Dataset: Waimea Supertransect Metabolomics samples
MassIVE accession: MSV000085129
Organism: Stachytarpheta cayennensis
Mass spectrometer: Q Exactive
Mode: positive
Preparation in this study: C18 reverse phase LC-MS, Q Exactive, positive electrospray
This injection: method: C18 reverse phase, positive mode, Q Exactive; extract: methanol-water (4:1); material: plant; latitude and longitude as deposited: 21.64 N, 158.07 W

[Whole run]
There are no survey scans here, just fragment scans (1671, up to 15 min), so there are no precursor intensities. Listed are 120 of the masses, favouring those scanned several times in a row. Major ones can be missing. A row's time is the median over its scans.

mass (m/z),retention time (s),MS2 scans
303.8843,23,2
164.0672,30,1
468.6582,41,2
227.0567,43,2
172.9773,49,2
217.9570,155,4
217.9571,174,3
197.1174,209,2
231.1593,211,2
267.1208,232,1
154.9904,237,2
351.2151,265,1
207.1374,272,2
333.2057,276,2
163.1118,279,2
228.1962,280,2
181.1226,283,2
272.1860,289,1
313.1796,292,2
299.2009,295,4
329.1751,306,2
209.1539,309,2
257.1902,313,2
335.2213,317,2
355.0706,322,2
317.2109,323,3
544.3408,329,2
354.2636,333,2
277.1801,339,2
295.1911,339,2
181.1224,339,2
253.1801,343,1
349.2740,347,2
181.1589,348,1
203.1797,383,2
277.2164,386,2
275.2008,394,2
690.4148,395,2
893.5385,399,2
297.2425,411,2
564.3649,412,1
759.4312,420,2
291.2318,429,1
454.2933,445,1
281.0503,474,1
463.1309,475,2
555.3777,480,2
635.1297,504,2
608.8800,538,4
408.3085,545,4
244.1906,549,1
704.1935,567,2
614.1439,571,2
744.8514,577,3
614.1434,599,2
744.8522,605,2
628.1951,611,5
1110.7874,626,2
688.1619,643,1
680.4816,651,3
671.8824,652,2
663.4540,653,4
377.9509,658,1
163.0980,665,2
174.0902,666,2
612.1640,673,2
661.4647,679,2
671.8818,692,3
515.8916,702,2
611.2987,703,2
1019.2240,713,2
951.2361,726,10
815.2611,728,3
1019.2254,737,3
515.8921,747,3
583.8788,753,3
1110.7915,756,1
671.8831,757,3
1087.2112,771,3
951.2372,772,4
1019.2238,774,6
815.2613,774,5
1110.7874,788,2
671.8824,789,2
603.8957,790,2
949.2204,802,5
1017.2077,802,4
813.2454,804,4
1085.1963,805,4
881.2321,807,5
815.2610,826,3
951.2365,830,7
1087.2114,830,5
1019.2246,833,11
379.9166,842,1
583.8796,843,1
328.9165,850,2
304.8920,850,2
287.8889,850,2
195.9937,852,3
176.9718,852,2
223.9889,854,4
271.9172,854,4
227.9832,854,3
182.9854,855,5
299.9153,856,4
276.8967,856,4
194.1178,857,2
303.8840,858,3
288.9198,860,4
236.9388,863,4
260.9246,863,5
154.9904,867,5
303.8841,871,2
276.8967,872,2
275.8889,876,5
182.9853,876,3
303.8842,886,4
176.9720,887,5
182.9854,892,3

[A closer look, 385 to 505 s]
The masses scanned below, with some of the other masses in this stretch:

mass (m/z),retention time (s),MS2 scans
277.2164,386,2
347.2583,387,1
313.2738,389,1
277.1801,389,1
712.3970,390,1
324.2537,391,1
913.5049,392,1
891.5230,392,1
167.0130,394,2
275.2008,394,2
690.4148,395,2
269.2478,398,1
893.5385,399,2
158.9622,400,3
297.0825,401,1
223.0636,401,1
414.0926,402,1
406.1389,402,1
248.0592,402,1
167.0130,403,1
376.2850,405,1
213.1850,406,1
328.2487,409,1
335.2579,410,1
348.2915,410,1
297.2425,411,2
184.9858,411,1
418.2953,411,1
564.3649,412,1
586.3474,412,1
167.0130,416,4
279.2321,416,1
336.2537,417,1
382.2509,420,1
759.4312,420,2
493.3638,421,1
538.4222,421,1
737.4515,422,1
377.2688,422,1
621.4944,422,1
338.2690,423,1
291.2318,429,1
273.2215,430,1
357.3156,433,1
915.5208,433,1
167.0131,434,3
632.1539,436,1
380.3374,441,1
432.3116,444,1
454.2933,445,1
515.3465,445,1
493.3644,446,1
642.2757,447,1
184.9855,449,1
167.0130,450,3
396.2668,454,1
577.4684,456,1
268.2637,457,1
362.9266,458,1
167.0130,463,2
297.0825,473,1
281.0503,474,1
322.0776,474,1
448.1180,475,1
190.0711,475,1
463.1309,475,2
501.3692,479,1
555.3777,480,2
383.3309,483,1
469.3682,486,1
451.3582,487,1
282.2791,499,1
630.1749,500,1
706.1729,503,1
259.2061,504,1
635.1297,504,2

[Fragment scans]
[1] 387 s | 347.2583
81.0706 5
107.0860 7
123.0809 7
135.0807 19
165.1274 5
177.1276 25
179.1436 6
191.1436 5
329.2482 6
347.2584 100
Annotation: The ion is C22H35O3+. Estimated probability 0.98.
Chance of each structure for C22H34O3 [M+H]+: CCCC=Cc1oc(C=CCCCCCCCCC(=O)O)c(C)c1C (in silico) (0.10) | not listed (0.90)
Annotated peaks: 81.0706 C6H9+ | 107.0860 C8H11+ | 123.0809 C8H11O+ | 135.0807 C9H11O+ | 165.1274 C11H17O+ (loss of C11H18O2) | 177.1276 C12H17O+ (loss of C10H18O2) | 179.1436 C12H19O+ (loss of C10H16O2) | 191.1436 C13H19O+ (loss of C9H16O2) | 329.2482 C22H33O2+ (loss of H2O) | 347.2584 C22H35O3+ precursor

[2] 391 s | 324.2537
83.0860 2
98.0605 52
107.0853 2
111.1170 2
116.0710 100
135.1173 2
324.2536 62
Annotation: The ion is C19H34NO3+. Estimated probability 1.00.
Annotated peaks: 98.0605 C5H8NO+ | 116.0710 C5H10NO2+ | 324.2536 C19H34NO3+ precursor

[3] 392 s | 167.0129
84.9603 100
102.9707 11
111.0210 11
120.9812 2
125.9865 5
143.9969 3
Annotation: Likely inorganic or metal-containing ion. Estimated probability 0.80.

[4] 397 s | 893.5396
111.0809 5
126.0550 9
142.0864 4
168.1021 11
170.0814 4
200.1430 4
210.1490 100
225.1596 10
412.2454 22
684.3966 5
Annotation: C48H73N6O10+; most likely C48H72N6O10 as [M+H]+. No structure assigned. Estimated probability 0.97. Likely class: Peptidomimetics.
Chance of each structure for C48H72N6O10 [M+H]+: Homodolastatin 16, CCC(C)C1C(=O)N2CCCC2C(=O)NC(C(C)Cc2ccccc2)C(=O)N2CCCC2C(=O)NC(C(C)C)C(C)C(=O)OC(C)C(=O)N2CCCC2C(=O)OC(C(C)C)C(=O)N1C (0.45) | CCC(C)C1C(=O)N2CCCC2C(=O)NC(C(C)Cc2ccccc2)C(=O)C2CCC(N2)C(=O)NC(C(C)C)C(C)C(=O)OC(C)C(=O)N2CCCC2C(=O)OC(C(C)C)C(=O)N1C (0.10) | not listed (0.45)
Annotated peaks: 111.0809 C7H11O+ | 126.0550 C6H8NO2+ | 168.1021 C9H14NO2+ | 210.1490 C12H20NO2+ | 225.1596 C12H21N2O2+ | 412.2454 C20H34N3O6+ | 684.3966 C36H54N5O8+

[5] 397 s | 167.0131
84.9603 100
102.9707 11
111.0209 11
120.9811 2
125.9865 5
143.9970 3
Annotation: Likely inorganic or metal-containing ion. Estimated probability 0.80.

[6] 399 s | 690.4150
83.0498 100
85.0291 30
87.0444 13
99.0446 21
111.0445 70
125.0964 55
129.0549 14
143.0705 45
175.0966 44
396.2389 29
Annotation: Low-mass fragments fit 111.0445 C6H7O2+, 99.0446 C5H7O2+, 87.0444 C4H7O2+, 85.0291 C4H5O2+, 83.0498 C5H7O+. Candidate ion formulas, none certain: C45H56NO5+ 0.28.

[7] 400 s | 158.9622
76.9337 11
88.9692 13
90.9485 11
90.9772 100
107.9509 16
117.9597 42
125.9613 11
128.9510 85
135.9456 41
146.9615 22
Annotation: Likely salt cluster ion. Estimated probability 0.80.

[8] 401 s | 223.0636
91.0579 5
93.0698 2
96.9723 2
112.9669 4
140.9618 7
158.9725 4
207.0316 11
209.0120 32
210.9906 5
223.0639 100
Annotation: Likely chromium adduct ion: CrC7H18NO2Na+. Estimated probability 0.59.

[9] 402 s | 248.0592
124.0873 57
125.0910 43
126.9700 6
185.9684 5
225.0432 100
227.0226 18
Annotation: Likely siloxane background ion. Estimated probability 0.95.

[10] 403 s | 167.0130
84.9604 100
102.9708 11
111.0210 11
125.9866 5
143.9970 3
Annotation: Likely inorganic or metal-containing ion. Estimated probability 0.80.

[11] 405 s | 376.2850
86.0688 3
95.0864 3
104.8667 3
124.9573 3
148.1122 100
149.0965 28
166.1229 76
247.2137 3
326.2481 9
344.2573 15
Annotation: The ion is C23H38NO3+. Estimated probability 0.99.
Annotated peaks: 148.1122 C10H14N+ | 149.0965 C10H13O+ | 166.1229 C10H16NO+ | 326.2481 C22H32NO+

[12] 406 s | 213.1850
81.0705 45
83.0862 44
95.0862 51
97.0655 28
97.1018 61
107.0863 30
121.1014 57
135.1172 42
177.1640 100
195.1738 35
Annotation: [M+H]+, C13H24O2, CCCCCCCCC1CCCC(=O)O1, delta-Tridecalactone [level 2]. Compound class: Organoheterocyclic compounds > Lactones.
Annotated peaks: 81.0705 C6H9+ (loss of C7H16O2) | 83.0862 C6H11+ (loss of C7H14O2) | 95.0862 C7H11+ (loss of C6H14O2) | 97.1018 C7H13+ (loss of C6H12O2) | 107.0863 C8H11+ | 135.1172 C10H15+ | 177.1640 C13H21+ (loss of 2 H2O)

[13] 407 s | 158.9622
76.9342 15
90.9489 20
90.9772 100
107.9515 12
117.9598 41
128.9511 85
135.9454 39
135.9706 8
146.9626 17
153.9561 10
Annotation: Likely salt cluster ion. Estimated probability 0.80.

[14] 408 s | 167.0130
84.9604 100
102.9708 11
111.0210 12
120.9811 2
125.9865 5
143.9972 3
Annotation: Likely inorganic or metal-containing ion. Estimated probability 0.80.

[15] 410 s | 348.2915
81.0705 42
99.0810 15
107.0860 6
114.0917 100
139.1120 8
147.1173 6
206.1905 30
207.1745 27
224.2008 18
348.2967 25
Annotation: Candidate ion formulas, none certain: C22H38NO2+ 0.56. If right, neutral C22H37NO2, [M+H]+. If C22H38NO2+: assigned ions: 224.2008 C14H26NO+, 207.1745 C14H23O+, 206.1905 C14H24N+, 147.1173 C11H15+, 139.1120 C9H15O+, 114.0917 C6H12NO+, 107.0860 C8H11+, 99.0810 C6H11O+, 81.0705 C6H9+.

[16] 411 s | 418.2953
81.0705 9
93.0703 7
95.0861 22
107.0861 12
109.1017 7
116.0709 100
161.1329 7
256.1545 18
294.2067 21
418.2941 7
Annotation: The ion is C25H40NO4+. Estimated probability 0.99.
Annotated peaks: 81.0705 C6H9+ | 93.0703 C7H9+ | 95.0861 C7H11+ | 107.0861 C8H11+ | 109.1017 C8H13+ | 116.0709 C5H10NO2+ | 161.1329 C12H17+ | 256.1545 C13H22NO4+ (loss of C12H18) | 294.2067 C17H28NO3+ (loss of C8H12O) | 418.2941 C25H40NO4+ precursor

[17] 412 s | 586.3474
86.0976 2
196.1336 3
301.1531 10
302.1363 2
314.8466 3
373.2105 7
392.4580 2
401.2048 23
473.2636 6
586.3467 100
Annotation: Candidate ion formulas, none certain: C30H49N3NaO7+ 0.26.

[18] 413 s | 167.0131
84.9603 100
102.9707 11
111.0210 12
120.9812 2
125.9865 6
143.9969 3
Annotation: Likely inorganic or metal-containing ion. Estimated probability 0.80.

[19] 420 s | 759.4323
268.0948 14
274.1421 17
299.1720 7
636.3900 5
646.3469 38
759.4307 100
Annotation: [M+Na]+ of C41H60N4O8; a weak lead is hantupeptin A, C#CCCCC1OC(=O)C(C(C)C)N(C)C(=O)C2CCCN2C(=O)C(Cc2ccccc2)OC(=O)C(C(C)CC)N(C)C(=O)C(C(C)C)NC(=O)C1C or something close to it. Estimated probability 0.52. Likely class: Peptidomimetics. A better scan would help confirm this.
Chance of each structure for C41H60N4O8 [M+Na]+: hantupeptin A, C#CCCCC1OC(=O)C(C(C)C)N(C)C(=O)C2CCCN2C(=O)C(Cc2ccccc2)OC(=O)C(C(C)CC)N(C)C(=O)C(C(C)C)NC(=O)C1C (0.33) | not listed (0.67)
Annotated peaks: 646.3469 C35H49N3NaO7+ (loss of C6H11NO) | 759.4307 C41H60N4NaO8+ precursor

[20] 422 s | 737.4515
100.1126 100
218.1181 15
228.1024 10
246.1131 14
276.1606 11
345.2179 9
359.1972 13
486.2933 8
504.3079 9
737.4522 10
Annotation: Appears at about the same time as scan 19, and together they fit one molecule, C41H60N4O8, as [M+Na]+ there and [M+H]+ here. [M+H]+ of C41H60N4O8; a weak lead is hantupeptin A, C#CCCCC1OC(=O)C(C(C)C)N(C)C(=O)C2CCCN2C(=O)C(Cc2ccccc2)OC(=O)C(C(C)CC)N(C)C(=O)C(C(C)C)NC(=O)C1C or something close to it. Estimated probability 0.52. Likely class: Peptidomimetics.
Chance of each structure for C41H60N4O8 [M+H]+: hantupeptin A, C#CCCCC1OC(=O)C(C(C)C)N(C)C(=O)C2CCCN2C(=O)C(Cc2ccccc2)OC(=O)C(C(C)CC)N(C)C(=O)C(C(C)C)NC(=O)C1C (0.31) | Tiahuramide A, C#CCCCC1OC(=O)C(C(C)CC)N(C)C(=O)C2CCCN2C(=O)C(Cc2ccccc2)OC(=O)C(C(C)C)N(C)C(=O)C(C(C)C)N=C(O)C1C (0.03) | not listed (0.66)
Annotated peaks: 100.1126 C6H14N+ | 218.1181 C13H16NO2+ | 228.1024 C14H14NO2+ | 246.1131 C14H16NO3+ | 276.1606 C16H22NO3+ | 345.2179 C20H29N2O3+ | 359.1972 C20H27N2O4+ | 504.3079 C27H42N3O6+ | 737.4522 C41H61N4O8+ precursor

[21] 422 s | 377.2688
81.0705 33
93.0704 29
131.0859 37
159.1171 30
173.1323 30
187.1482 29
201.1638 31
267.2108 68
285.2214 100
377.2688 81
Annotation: The ion is C23H37O4+. Estimated probability 1.00.
Annotated peaks: 81.0705 C6H9+ | 93.0704 C7H9+ | 131.0859 C10H11+ | 159.1171 C12H15+ | 173.1323 C13H17+ | 187.1482 C14H19+ (loss of C9H18O4) | 201.1638 C15H21+ (loss of C8H16O4) | 267.2108 C20H27+ | 285.2214 C20H29O+ (loss of C3H8O3) | 377.2688 C23H37O4+ precursor

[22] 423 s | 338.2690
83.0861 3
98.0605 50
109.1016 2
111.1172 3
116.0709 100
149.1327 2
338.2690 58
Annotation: C20H36NO3+; most likely C20H35NO3 as [M+H]+. No structure assigned. Estimated probability 0.74.
Chance of each structure for C20H35NO3 [M+H]+: Laingolide A, CC1CCCCC(C)C(=O)N(C)C=CCC(=O)OC(C(C)(C)C)C1 (0.21) | not listed (0.79)
Annotated peaks: 98.0605 C5H8NO+ | 116.0709 C5H10NO2+ | 338.2690 C20H36NO3+ precursor

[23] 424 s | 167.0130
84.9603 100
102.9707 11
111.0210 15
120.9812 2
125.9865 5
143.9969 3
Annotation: Likely inorganic or metal-containing ion. Estimated probability 0.80.

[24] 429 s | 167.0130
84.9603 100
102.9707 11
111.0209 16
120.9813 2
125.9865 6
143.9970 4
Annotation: Likely inorganic or metal-containing ion. Estimated probability 0.80.

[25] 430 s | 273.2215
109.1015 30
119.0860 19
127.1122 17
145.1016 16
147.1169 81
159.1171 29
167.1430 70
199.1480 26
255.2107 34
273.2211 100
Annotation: The ion is C19H29O+. Estimated probability 1.00.
Annotated peaks: 109.1015 C8H13+ (loss of C11H16O) | 119.0860 C9H11+ (loss of C10H18O) | 127.1122 C8H15O+ (loss of C11H14) | 145.1016 C11H13+ (loss of C8H16O) | 147.1169 C11H15+ (loss of C8H14O) | 159.1171 C12H15+ (loss of C7H14O) | 167.1430 C11H19O+ (loss of C8H10) | 199.1480 C15H19+ (loss of C4H10O) | 255.2107 C19H27+ (loss of H2O) | 273.2211 C19H29O+ precursor

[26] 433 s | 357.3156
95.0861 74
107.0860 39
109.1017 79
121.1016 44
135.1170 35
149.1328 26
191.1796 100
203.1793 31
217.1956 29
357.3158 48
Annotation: The ion is C25H41O+. Estimated probability 0.99.
Annotated peaks: 95.0861 C7H11+ | 107.0860 C8H11+ | 109.1017 C8H13+ | 121.1016 C9H13+ | 135.1170 C10H15+ | 149.1328 C11H17+ | 191.1796 C14H23+ (loss of C11H18O) | 203.1793 C15H23+ (loss of C10H18O) | 217.1956 C16H25+ (loss of C9H16O) | 357.3158 C25H41O+ precursor

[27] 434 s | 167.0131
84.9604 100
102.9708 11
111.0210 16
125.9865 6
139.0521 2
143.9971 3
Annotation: Likely inorganic or metal-containing ion. Estimated probability 0.80.

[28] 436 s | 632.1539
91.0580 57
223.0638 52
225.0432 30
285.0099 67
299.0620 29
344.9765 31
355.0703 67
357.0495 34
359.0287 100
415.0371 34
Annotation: Likely siloxane background ion. Estimated probability 0.95.

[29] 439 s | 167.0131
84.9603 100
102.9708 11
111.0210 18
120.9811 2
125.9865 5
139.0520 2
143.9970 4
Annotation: Likely inorganic or metal-containing ion. Estimated probability 0.80.

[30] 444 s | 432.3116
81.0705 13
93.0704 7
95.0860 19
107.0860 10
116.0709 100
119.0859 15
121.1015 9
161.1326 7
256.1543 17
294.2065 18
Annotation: The ion is C26H42NO4+. Estimated probability 0.99.
Annotated peaks: 81.0705 C6H9+ | 93.0704 C7H9+ | 95.0860 C7H11+ | 107.0860 C8H11+ | 116.0709 C5H10NO2+ | 119.0859 C9H11+ | 121.1015 C9H13+ | 161.1326 C12H17+ | 256.1543 C13H22NO4+ (loss of C13H20) | 294.2065 C17H28NO3+ (loss of C9H14O)

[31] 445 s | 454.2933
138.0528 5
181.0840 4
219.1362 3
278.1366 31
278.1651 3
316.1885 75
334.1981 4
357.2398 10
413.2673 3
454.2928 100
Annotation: The ion is C26H41NNaO4+. This ion alone may not settle the call. Estimated probability 0.97.
Annotated peaks: 138.0528 C5H9NNaO2+ | 181.0840 C8H14NaO3+ | 278.1366 C13H21NNaO4+ (loss of C13H20) | 316.1885 C17H27NNaO3+ (loss of C9H14O) | 357.2398 C21H34NaO3+ (loss of C5H7NO) | 454.2928 C26H41NNaO4+ precursor

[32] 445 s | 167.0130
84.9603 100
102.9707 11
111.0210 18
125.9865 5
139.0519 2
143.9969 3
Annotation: Likely inorganic or metal-containing ion. Estimated probability 0.80.

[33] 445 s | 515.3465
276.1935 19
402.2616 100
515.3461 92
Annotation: The ion is C28H48N2NaO5+. Estimated probability 0.95. Likely class: Carboxylic acids and derivatives. This ion alone may not settle the call.
Annotated peaks: 276.1935 C15H27NNaO2+ | 402.2616 C22H37NNaO4+ (loss of C6H11NO) | 515.3461 C28H48N2NaO5+ precursor

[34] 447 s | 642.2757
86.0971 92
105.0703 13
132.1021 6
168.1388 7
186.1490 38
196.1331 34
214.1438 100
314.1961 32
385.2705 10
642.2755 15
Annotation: Low-mass fragments fit 168.1388 C10H18NO+, 105.0703 C8H9+, 86.0971 C5H12N+.

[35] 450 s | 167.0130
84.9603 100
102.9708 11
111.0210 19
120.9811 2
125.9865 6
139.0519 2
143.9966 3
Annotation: Likely inorganic or metal-containing ion. Estimated probability 0.80.

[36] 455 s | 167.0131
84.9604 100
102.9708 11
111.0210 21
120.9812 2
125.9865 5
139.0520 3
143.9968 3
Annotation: Likely inorganic or metal-containing ion. Estimated probability 0.80.

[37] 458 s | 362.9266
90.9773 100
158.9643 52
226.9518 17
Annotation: Likely salt cluster ion. Estimated probability 0.94.

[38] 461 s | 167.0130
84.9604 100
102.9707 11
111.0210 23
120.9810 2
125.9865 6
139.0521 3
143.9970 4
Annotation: Likely inorganic or metal-containing ion. Estimated probability 0.80.

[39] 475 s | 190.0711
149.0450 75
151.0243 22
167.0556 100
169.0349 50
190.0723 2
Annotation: Likely siloxane background ion. Estimated probability 0.95.

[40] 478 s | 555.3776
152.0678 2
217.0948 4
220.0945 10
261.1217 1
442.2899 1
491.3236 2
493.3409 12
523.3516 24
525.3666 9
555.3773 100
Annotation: Precursor loses CH2O to 525.3666, CH4O to 523.3516.

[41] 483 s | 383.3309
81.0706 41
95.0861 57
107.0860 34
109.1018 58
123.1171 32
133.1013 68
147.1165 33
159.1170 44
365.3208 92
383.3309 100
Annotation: The ion is C27H43O+. Estimated probability 1.00. Likely class: Steroids and steroid derivatives.
Annotated peaks: 81.0706 C6H9+ | 95.0861 C7H11+ | 107.0860 C8H11+ | 109.1018 C8H13+ | 123.1171 C9H15+ | 133.1013 C10H13+ | 147.1165 C11H15+ | 159.1170 C12H15+ | 365.3208 C27H41+ (loss of H2O) | 383.3309 C27H43O+ precursor

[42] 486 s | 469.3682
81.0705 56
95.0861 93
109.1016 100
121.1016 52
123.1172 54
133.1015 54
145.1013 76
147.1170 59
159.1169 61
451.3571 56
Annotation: C31H49O3+; most likely C31H48O3 as [M+H]+. No structure assigned. Estimated probability 0.82.
Annotated peaks: 81.0705 C6H9+ | 95.0861 C7H11+ | 109.1016 C8H13+ | 121.1016 C9H13+ | 123.1172 C9H15+ | 133.1015 C10H13+ | 145.1013 C11H13+ | 147.1170 C11H15+ | 159.1169 C12H15+ | 451.3571 C31H47O2+ (loss of H2O)

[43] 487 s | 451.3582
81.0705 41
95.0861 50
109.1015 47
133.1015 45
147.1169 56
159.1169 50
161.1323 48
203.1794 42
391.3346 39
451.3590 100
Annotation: Comes out with scan 42, and together they fit one molecule, C31H48O3, as [M+H]+ there and [M+H-H2O]+ here. That would make the ion C31H47O2+.
Annotated peaks: 81.0705 C6H9+ | 95.0861 C7H11+ | 109.1015 C8H13+ | 133.1015 C10H13+ | 147.1169 C11H15+ | 159.1169 C12H15+ | 161.1323 C12H17+ | 203.1794 C15H23+ | 451.3590 C31H47O2+ precursor

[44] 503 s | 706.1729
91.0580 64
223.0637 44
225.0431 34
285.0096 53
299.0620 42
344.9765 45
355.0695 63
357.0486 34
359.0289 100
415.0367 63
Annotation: Likely siloxane background ion. Estimated probability 0.95.

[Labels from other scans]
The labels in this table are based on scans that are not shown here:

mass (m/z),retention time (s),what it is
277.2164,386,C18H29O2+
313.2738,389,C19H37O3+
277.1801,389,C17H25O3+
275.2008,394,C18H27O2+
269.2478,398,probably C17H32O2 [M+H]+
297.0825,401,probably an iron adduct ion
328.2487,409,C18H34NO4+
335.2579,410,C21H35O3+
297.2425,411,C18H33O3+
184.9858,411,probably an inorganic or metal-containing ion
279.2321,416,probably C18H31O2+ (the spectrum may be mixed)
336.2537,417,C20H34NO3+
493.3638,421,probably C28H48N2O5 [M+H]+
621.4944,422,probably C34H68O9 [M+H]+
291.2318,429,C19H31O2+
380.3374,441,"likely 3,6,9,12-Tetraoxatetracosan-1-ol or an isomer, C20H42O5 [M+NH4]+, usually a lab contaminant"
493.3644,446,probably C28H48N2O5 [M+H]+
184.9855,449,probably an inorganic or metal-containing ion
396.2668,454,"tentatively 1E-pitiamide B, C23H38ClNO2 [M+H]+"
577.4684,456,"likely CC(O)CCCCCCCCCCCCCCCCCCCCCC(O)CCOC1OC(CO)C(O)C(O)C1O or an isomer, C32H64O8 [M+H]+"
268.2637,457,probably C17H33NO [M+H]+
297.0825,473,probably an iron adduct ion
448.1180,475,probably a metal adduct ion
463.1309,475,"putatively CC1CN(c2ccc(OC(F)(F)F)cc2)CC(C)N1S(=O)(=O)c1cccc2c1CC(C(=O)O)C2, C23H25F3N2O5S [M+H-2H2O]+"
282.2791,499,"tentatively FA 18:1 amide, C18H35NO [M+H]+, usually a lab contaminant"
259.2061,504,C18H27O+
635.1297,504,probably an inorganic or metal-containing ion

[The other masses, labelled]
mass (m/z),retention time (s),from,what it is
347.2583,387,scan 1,C22H35O3+
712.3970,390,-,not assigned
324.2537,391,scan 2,C19H34NO3+
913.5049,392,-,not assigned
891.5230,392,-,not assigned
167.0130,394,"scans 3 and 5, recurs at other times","probably an inorganic or metal-containing ion (perhaps background, or a peak's tail)"
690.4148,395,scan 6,not assigned
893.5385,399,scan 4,probably C48H72N6O10 [M+H]+
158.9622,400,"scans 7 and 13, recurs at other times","probably a salt cluster ion (perhaps background, or a peak's tail)"
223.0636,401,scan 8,probably a chromium adduct ion
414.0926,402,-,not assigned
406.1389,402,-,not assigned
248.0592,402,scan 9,probably a siloxane background ion
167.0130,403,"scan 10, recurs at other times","probably an inorganic or metal-containing ion (perhaps background, or a peak's tail)"
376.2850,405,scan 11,C23H38NO3+
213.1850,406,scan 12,"putatively delta-Tridecalactone, C13H24O2 [M+H]+"
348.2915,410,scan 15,not assigned
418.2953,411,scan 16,C25H40NO4+
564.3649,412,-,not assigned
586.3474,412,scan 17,not assigned
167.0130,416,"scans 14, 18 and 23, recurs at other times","probably an inorganic or metal-containing ion (perhaps background, or a peak's tail)"
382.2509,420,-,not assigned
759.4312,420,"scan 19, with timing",probably [M+Na]+ of the molecule that gives 737.4515 (tentatively hantupeptin A or an isomer)
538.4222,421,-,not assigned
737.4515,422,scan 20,"tentatively hantupeptin A or an isomer, C41H60N4O8 [M+H]+"
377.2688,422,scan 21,C23H37O4+
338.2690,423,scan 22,probably C20H35NO3 [M+H]+
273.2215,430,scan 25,C19H29O+
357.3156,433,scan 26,C25H41O+
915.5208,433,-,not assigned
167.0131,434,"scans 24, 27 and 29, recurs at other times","probably an inorganic or metal-containing ion (perhaps background, or a peak's tail)"
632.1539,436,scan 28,probably a siloxane background ion
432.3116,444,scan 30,C26H42NO4+
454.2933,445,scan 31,probably C26H41NNaO4+
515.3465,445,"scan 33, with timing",probably [M+Na]+ of the molecule that gives 493.3644 (C28H48N2O5)
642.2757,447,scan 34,not assigned
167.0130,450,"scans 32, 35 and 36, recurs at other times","probably an inorganic or metal-containing ion (perhaps background, or a peak's tail)"
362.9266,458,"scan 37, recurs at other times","probably a salt cluster ion (perhaps background, or a peak's tail)"
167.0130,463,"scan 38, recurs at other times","probably an inorganic or metal-containing ion (perhaps background, or a peak's tail)"
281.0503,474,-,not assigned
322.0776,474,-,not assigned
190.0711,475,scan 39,probably a siloxane background ion
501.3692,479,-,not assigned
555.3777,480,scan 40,not assigned
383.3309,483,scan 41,C27H43O+
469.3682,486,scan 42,probably C31H48O3 [M+H]+
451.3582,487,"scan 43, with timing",probably [M+H-H2O]+ of the molecule that gives 469.3682 (C31H48O3)
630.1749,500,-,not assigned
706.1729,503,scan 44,probably a siloxane background ion

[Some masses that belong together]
- At 422 s, 2 masses probably come from one molecule, tentatively hantupeptin A or an isomer (C41H60N4O8): 737.4515 [M+H]+ and 759.4312 [M+Na]+.
- At 446 s, 2 masses probably come from one molecule, C28H48N2O5: 493.3644 [M+H]+ and 515.3465 [M+Na]+.
- At 486 s, 2 masses probably come from one molecule, C31H48O3: 469.3682 [M+H]+ and 451.3582 [M+H-H2O]+.